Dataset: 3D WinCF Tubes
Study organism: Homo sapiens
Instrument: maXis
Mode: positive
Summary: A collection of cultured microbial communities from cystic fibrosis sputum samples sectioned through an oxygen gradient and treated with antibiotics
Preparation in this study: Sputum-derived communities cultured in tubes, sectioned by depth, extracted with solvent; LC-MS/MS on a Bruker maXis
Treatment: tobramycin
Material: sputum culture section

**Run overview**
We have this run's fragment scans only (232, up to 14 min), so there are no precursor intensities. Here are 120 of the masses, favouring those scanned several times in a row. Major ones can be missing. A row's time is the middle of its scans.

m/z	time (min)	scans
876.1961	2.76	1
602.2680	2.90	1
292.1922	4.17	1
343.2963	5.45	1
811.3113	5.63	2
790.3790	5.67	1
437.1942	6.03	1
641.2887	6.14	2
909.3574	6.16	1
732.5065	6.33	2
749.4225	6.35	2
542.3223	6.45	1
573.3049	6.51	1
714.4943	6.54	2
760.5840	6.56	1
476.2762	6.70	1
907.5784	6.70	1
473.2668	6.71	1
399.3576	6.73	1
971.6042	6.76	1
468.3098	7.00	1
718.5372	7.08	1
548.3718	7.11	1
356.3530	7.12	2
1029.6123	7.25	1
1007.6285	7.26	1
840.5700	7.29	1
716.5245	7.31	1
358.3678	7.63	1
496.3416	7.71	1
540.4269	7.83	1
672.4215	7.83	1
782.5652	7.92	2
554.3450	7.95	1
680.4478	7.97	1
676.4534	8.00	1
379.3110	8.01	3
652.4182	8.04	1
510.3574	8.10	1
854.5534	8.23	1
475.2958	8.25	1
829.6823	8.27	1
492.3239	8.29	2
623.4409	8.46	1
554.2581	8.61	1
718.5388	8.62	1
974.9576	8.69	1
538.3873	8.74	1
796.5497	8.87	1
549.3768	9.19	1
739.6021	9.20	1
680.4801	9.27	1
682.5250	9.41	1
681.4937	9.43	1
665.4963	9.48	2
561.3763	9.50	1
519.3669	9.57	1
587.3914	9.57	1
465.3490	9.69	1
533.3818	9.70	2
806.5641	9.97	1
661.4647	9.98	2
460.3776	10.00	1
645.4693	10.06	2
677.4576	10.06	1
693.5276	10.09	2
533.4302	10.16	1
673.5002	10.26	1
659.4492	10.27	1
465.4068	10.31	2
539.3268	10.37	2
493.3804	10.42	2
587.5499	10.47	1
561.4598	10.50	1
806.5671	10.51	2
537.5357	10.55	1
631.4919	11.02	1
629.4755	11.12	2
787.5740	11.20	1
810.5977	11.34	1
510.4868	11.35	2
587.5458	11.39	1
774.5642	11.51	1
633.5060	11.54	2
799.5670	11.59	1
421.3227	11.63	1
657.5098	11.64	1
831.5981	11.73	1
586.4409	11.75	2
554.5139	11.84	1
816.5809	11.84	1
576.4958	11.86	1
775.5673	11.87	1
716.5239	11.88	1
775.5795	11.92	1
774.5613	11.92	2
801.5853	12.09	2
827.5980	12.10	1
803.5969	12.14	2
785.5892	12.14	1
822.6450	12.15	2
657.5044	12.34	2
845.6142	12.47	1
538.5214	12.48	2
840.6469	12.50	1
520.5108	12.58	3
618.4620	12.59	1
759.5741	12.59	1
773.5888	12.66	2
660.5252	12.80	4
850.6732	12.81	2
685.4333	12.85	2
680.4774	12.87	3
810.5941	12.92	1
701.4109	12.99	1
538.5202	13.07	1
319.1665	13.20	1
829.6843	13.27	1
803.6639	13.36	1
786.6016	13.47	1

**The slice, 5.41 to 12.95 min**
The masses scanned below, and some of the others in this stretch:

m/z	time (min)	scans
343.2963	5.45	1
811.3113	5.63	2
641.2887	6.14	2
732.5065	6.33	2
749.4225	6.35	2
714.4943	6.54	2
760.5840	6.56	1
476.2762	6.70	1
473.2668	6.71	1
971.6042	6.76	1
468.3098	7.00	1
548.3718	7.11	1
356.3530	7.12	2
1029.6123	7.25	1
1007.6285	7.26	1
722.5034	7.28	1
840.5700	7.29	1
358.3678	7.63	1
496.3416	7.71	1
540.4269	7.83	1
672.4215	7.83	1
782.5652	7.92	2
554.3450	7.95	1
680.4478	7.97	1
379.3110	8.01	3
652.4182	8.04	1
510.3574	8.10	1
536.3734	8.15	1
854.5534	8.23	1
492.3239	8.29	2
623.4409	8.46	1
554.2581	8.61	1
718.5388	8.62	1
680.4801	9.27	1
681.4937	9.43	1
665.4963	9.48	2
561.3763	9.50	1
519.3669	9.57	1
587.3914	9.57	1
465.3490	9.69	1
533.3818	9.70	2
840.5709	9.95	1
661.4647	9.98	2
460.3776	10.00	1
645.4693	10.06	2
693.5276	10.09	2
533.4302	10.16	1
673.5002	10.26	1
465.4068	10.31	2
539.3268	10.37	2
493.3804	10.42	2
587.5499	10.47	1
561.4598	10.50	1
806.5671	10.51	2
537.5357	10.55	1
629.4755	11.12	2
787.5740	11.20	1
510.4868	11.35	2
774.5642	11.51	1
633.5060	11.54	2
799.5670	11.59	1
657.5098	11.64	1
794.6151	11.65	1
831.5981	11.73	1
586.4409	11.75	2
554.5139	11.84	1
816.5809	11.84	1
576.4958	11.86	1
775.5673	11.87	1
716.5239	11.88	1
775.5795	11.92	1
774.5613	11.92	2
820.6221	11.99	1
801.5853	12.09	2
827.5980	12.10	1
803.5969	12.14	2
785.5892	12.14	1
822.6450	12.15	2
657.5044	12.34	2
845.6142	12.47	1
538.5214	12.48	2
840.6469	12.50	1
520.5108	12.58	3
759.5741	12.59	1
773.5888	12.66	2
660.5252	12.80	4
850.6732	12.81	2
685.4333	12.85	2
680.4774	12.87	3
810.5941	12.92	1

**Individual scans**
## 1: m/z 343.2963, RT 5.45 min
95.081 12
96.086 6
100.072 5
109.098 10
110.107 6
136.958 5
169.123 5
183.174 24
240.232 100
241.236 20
Composition C19H39N2O3+; not identified further. Class: Carboxylic acids and derivatives.
Peaks: 240.232 C15H30NO+ loss of C4H9NO2 | 183.174 C12H23O+ loss of C7H16N2O2 | 169.123 C10H17O2+ loss of C9H22N2O

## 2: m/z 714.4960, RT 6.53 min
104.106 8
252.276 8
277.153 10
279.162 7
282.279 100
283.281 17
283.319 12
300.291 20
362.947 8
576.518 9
Fragments with one fitting formula: 104.106 C5H14NO+.

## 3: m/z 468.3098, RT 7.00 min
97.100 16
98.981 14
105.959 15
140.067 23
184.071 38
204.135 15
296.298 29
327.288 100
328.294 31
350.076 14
Ion formula probably C22H47NO7P+.

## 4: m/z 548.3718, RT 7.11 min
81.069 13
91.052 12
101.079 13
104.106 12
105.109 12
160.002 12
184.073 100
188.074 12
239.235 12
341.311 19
[M+H]+ of LPC 20:2, C28H54NO7P (rule-based lipid annotation).
Peaks: 239.235 C16H31O+ | 104.106 C5H14NO+ | 81.069 C6H9+

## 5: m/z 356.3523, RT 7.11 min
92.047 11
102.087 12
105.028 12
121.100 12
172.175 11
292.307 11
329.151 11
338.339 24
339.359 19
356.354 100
Ion formula probably C22H46NO2+.

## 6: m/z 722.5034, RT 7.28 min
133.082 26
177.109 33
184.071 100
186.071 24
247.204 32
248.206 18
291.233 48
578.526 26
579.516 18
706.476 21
No confident match or formula.

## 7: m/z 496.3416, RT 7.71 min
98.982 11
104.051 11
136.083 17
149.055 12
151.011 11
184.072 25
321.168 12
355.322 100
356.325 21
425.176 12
Ion formula probably C24H51NO7P+. This scan alone may not settle the call.
Peaks: 355.322 C22H43O3+ loss of C2H8NO4P

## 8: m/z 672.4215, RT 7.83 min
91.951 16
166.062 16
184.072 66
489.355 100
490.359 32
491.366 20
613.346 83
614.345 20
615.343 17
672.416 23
Probably PC 25:1;O, C33H64NO9P, as [M+Na]+.
Peaks: 672.416 precursor | 614.345 C29H54NNaO9P+ loss of C4H10 | 613.346 C30H55NaO9P+ loss of C3H9N

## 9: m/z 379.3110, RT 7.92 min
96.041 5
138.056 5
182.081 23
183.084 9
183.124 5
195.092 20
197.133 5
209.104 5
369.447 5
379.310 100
Ion formula probably C24H40N2Na+. This scan alone may not settle the call.

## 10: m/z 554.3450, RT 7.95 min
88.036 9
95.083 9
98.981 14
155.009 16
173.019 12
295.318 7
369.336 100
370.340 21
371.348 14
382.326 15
Composition C26H53NO9P+; not identified further. Class: Glycerophospholipids.
Peaks: 371.348 C23H47O3+ loss of C3H6NO6P | 369.336 C23H45O3+ loss of C3H8NO6P | 155.009 C3H8O5P+

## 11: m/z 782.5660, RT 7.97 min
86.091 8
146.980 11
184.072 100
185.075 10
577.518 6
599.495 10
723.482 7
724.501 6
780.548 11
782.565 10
Likely formula C44H80NO8P ([M+H]+, ion C44H81NO8P+). Class: Glycerophospholipids.
Peaks: 782.565 precursor | 577.518 C37H69O4+

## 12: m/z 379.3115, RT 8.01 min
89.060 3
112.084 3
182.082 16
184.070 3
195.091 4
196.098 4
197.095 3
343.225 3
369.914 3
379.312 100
Fragments with one fitting formula: 89.060 C4H9O2+. Often a marker: 89.060 (polyethylene glycol unit); isomers are possible.

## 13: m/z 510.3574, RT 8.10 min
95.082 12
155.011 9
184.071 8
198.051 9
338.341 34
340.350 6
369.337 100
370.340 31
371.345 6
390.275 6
Composition C25H53NO7P+; not identified further. Class: Glycerophospholipids.
Peaks: 390.275 C20H41NO4P+ loss of C5H12O3 | 369.337 C23H45O3+ loss of C2H8NO4P | 338.341 C22H44NO+ loss of C3H9O6P | 198.051 C5H13NO5P+

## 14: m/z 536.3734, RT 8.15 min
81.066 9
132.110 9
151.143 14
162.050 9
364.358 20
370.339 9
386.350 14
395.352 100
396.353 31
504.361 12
Fragments are those of a lysophosphatidylethanolamine. Mass fits LPE 22:1, C27H54NO7P, as [M+H]+. The chain is known only by its carbons and double bonds.
Peaks: 395.352 C25H47O3+ loss of C2H8NO4P | 364.358 C24H46NO+ loss of C3H9O6P

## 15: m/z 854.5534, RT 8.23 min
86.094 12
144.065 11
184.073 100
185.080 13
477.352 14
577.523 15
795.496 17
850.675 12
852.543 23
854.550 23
Likely formula C46H80NO11P ([M+H]+, ion C46H81NO11P+).
Candidates for C46H80NO11P [M+H]+, with the chance of each: PC(18:4(6Z,9Z,12Z,15Z)/PGF1alpha), CCC=CCC=CCC=CCC=CCCCCC(=O)OCC(COP(=O)([O-])OCC[N+](C)(C)C)OC(=O)CCCCCCC1C(O)CC(O)C1C=CC(O)CCCCC 0.05 | something else 0.95
Peaks: 854.550 precursor | 477.352 C29H49O5+ | 185.080 C9H13O4+ | 144.065 C6H10NO3+

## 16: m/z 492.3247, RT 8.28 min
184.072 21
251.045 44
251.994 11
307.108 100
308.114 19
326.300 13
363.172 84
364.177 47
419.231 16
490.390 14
Ion formula probably C28H47NO4P+. Another ion of the same compound would help confirm this.
Peaks: 419.231 C24H36O4P+ loss of C4H11N | 363.172 C20H28O4P+ loss of C8H19N | 307.108 C16H20O4P+ loss of C12H27N | 251.045 C12H12O4P+

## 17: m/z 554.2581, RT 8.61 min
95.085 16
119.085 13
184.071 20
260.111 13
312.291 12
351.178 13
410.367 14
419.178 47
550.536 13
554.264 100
Candidate ion formulas, none certain: C27H40NO11+ 0.11. Precursor loses C8H13NO5 to 351.178. Fragments with one fitting formula: 119.085 C9H11+.

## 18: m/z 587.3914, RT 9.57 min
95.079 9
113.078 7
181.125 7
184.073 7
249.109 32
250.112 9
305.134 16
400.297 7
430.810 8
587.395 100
Ion formula probably C33H56NaO7+.

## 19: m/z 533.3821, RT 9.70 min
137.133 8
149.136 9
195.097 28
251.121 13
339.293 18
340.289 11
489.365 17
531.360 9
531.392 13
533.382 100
Fragments with one fitting formula: 137.133 C10H17+.

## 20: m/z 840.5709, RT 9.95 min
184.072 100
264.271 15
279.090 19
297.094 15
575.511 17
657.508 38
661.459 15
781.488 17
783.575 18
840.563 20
Ion formula probably C46H83NO10P+.
Peaks: 840.563 precursor | 661.459 C39H66O6P+ loss of C7H17NO4 | 297.094 C14H17O7+

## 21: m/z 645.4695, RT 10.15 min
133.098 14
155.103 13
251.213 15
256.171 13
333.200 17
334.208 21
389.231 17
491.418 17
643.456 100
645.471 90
Ion formula probably C37H66NaO7+.

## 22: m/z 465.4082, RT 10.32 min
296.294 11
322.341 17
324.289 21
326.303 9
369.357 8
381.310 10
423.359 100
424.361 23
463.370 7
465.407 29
Precursor loses C3H6 to 423.359.

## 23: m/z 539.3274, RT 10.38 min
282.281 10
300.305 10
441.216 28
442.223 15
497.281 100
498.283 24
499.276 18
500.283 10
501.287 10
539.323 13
Ion formula probably C31H49NaO4P+. Another ion of the same compound would help confirm this.
Peaks: 539.323 precursor | 497.281 C28H43NaO4P+ loss of C3H6 | 441.216 C24H35NaO4P+ loss of C7H14

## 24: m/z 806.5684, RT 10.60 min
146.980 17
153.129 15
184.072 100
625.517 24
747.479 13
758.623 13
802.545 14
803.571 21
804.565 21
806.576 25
Likely formula C46H80NO8P ([M+H]+, ion C46H81NO8P+). Class: Glycerophospholipids.

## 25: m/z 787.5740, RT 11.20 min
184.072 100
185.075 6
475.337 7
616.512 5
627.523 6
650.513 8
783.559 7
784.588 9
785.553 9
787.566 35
Ion formula probably C46H80N2O6P+.

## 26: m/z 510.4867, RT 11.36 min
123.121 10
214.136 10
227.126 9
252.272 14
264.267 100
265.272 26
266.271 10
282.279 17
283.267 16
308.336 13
Cer 18:1;O2/14:0, C32H63NO3, [M+H]+; ceramide by its class-specific fragments.
Peaks: 282.279 C18H36NO+ | 264.267 C18H34N+

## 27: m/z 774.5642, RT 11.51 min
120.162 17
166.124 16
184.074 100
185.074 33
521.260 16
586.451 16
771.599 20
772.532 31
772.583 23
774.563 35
Ion formula probably C42H81NO9P+.

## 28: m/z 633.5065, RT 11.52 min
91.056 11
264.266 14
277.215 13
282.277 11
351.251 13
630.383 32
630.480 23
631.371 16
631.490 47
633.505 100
Ion formula probably C34H69N2O8+. This scan alone may not settle the call.

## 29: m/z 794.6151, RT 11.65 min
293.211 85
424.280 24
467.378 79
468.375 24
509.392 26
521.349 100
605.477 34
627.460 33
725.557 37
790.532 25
Unknown.

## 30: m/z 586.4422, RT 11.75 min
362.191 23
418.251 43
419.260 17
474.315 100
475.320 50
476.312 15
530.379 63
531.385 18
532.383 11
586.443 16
Ion formula probably C36H61NO3P+. This scan alone may not settle the call.
Peaks: 586.443 precursor | 474.315 C28H45NO3P+ loss of C8H16 | 418.251 C24H37NO3P+ loss of C12H24

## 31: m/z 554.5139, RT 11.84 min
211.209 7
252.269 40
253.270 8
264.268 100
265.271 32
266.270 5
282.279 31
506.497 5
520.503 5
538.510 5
Likely formula C34H67NO4 ([M+H]+, ion C34H68NO4+).
Peaks: 282.279 C18H36NO+ | 264.268 C18H34N+ | 252.269 C17H34N+

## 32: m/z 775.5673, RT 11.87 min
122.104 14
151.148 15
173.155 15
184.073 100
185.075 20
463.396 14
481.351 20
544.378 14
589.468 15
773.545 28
A weak lead: PC 34:2;O, C42H80NO9P, [M+H]+. What was isolated is the M+1 isotope of that ion.

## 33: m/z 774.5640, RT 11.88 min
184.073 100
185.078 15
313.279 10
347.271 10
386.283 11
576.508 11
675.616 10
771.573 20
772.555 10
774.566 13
Ion formula probably C42H81NO9P+. Class: Glycerophospholipids.

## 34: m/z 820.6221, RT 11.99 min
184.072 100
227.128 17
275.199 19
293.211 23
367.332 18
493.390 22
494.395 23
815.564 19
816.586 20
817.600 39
Lipid: PC O-40:6 (C48H86NO7P, [M+H]+). Only the total of carbons and double bonds is known.
Peaks: 367.332 C27H43+ | 293.211 C18H29O3+ | 275.199 C18H27O2+ | 227.128 C12H19O4+

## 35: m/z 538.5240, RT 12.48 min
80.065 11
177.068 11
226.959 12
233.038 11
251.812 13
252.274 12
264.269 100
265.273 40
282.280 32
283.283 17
Probably Cer 34:1;O2, C34H67NO3, as [M+H]+. This scan alone may not settle the call.
Peaks: 282.280 C18H36NO+ | 264.269 C18H34N+

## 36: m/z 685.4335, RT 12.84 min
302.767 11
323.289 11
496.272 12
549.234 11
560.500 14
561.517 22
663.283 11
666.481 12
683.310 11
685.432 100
Composition C42H63NaO4P+; not identified further. Another ion of the same compound would help confirm this.

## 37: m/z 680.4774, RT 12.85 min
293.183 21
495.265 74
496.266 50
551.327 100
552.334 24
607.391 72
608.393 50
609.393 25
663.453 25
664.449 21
Ion formula probably C42H67NO4P+. Class: Organic phosphoric acids and derivatives. This scan alone may not settle the call.
Peaks: 664.449 C41H63NO4P+ loss of CH4 | 663.453 C42H64O4P+ loss of NH3 | 607.391 C38H56O4P+ loss of C4H11N | 551.327 C34H48O4P+ loss of C8H19N | 495.265 C30H40O4P+ loss of C12H27N

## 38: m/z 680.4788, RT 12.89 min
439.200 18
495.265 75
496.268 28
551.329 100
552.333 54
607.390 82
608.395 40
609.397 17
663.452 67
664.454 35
[M+NH4]+ of C42H63O4P, probably Tris(2,4-di-tert-butylphenyl)phosphate, CC(C)(C)c1ccc(OP(=O)(Oc2ccc(C(C)(C)C)cc2C(C)(C)C)Oc2ccc(C(C)(C)C)cc2C(C)(C)C)c(C(C)(C)C)c1. Class: Organic phosphoric acids and derivatives.
Candidates for C42H63O4P [M+NH4]+, with the chance of each: Tris(2,4-di-tert-butylphenyl)phosphate, CC(C)(C)c1ccc(OP(=O)(Oc2ccc(C(C)(C)C)cc2C(C)(C)C)Oc2ccc(C(C)(C)C)cc2C(C)(C)C)c(C(C)(C)C)c1 0.82 | something else 0.18
Peaks: 663.452 C42H64O4P+ loss of NH3 | 607.390 C38H56O4P+ loss of C4H11N | 551.329 C34H48O4P+ loss of C8H19N | 495.265 C30H40O4P+ loss of C12H27N | 439.200 C26H32O4P+

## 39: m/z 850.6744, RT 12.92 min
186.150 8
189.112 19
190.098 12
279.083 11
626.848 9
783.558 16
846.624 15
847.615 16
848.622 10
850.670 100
Composition C48H93NNaO9+; not identified further. Another ion of the same compound would help confirm this.

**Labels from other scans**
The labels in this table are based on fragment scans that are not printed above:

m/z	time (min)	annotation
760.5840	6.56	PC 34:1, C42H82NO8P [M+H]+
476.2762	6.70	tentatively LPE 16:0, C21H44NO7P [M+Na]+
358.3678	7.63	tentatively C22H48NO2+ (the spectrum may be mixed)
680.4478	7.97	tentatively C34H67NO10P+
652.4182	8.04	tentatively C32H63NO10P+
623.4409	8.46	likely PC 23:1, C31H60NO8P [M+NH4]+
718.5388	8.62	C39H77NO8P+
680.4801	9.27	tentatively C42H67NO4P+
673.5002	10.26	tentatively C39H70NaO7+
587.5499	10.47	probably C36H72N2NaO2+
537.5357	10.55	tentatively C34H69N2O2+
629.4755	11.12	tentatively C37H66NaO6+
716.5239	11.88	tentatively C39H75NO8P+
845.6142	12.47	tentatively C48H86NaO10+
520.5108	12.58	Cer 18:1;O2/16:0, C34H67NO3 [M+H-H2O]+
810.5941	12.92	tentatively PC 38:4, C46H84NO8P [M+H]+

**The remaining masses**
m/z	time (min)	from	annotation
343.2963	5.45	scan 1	C19H39N2O3+
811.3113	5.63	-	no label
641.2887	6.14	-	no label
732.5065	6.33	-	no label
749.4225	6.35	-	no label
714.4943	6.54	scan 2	no label
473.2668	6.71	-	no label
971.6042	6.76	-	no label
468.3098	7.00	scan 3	tentatively C22H47NO7P+
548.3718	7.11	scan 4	LPC 20:2, C28H54NO7P [M+H]+
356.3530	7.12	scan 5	tentatively C22H46NO2+
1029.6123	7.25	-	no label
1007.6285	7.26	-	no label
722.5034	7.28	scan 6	no label
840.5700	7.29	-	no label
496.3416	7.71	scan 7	tentatively C24H51NO7P+
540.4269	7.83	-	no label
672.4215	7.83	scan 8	likely PC 25:1;O, C33H64NO9P [M+Na]+
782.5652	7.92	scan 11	probably C44H80NO8P [M+H]+
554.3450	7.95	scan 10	C26H53NO9P+
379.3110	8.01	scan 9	tentatively C24H40N2Na+
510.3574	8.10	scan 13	C25H53NO7P+
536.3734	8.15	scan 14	LPE 22:1, C27H54NO7P [M+H]+
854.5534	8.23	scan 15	probably C46H80NO11P [M+H]+
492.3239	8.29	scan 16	tentatively C28H47NO4P+
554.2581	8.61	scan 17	no label
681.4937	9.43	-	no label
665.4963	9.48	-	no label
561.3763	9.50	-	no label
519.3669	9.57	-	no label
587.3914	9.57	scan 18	tentatively C33H56NaO7+
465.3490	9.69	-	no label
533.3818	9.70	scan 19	no label
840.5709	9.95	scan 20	tentatively C46H83NO10P+
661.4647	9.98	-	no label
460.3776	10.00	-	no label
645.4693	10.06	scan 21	tentatively C37H66NaO7+
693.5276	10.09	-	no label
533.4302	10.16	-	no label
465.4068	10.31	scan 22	no label
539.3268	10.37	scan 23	tentatively C31H49NaO4P+
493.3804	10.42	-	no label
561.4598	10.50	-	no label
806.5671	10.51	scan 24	probably C46H80NO8P [M+H]+
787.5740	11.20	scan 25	tentatively C46H80N2O6P+
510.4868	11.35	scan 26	Cer 18:1;O2/14:0, C32H63NO3 [M+H]+
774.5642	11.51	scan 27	tentatively C42H81NO9P+
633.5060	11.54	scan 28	tentatively C34H69N2O8+
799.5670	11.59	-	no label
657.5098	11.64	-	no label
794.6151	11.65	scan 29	no label
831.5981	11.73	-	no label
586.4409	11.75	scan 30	tentatively C36H61NO3P+
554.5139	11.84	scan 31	probably C34H67NO4 [M+H]+
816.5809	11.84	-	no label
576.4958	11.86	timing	probably [M+Na]+ of the molecule that gives 554.5139 (C34H67NO4)
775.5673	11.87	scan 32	perhaps an isotope peak of C42H81NO9P+
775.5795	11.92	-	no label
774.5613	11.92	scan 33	tentatively C42H81NO9P+
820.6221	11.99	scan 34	PC O-40:6, C48H86NO7P [M+H]+
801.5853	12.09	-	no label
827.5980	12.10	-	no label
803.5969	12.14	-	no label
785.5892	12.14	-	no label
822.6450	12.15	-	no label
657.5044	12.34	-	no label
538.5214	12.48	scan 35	likely Cer 34:1;O2, C34H67NO3 [M+H]+
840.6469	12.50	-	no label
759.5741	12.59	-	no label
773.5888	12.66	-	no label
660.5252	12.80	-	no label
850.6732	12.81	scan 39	probably C48H93NNaO9+
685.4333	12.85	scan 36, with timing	probably [M+Na]+ of the molecule that gives 680.4774 (likely Tris(2,4-di-tert-butylphenyl)phosphate), usually a lab contaminant
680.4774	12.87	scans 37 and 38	likely Tris(2,4-di-tert-butylphenyl)phosphate, C42H63O4P [M+NH4]+, usually a lab contaminant

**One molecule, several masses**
- At 11.84 min, 2 masses probably come from one molecule, C34H67NO4: 554.5139 [M+H]+ and 576.4958 [M+Na]+.
- At 12.87 min, 2 masses probably come from one molecule, likely Tris(2,4-di-tert-butylphenyl)phosphate (C42H63O4P), usually a lab contaminant: 680.4774 [M+NH4]+ and 685.4333 [M+Na]+.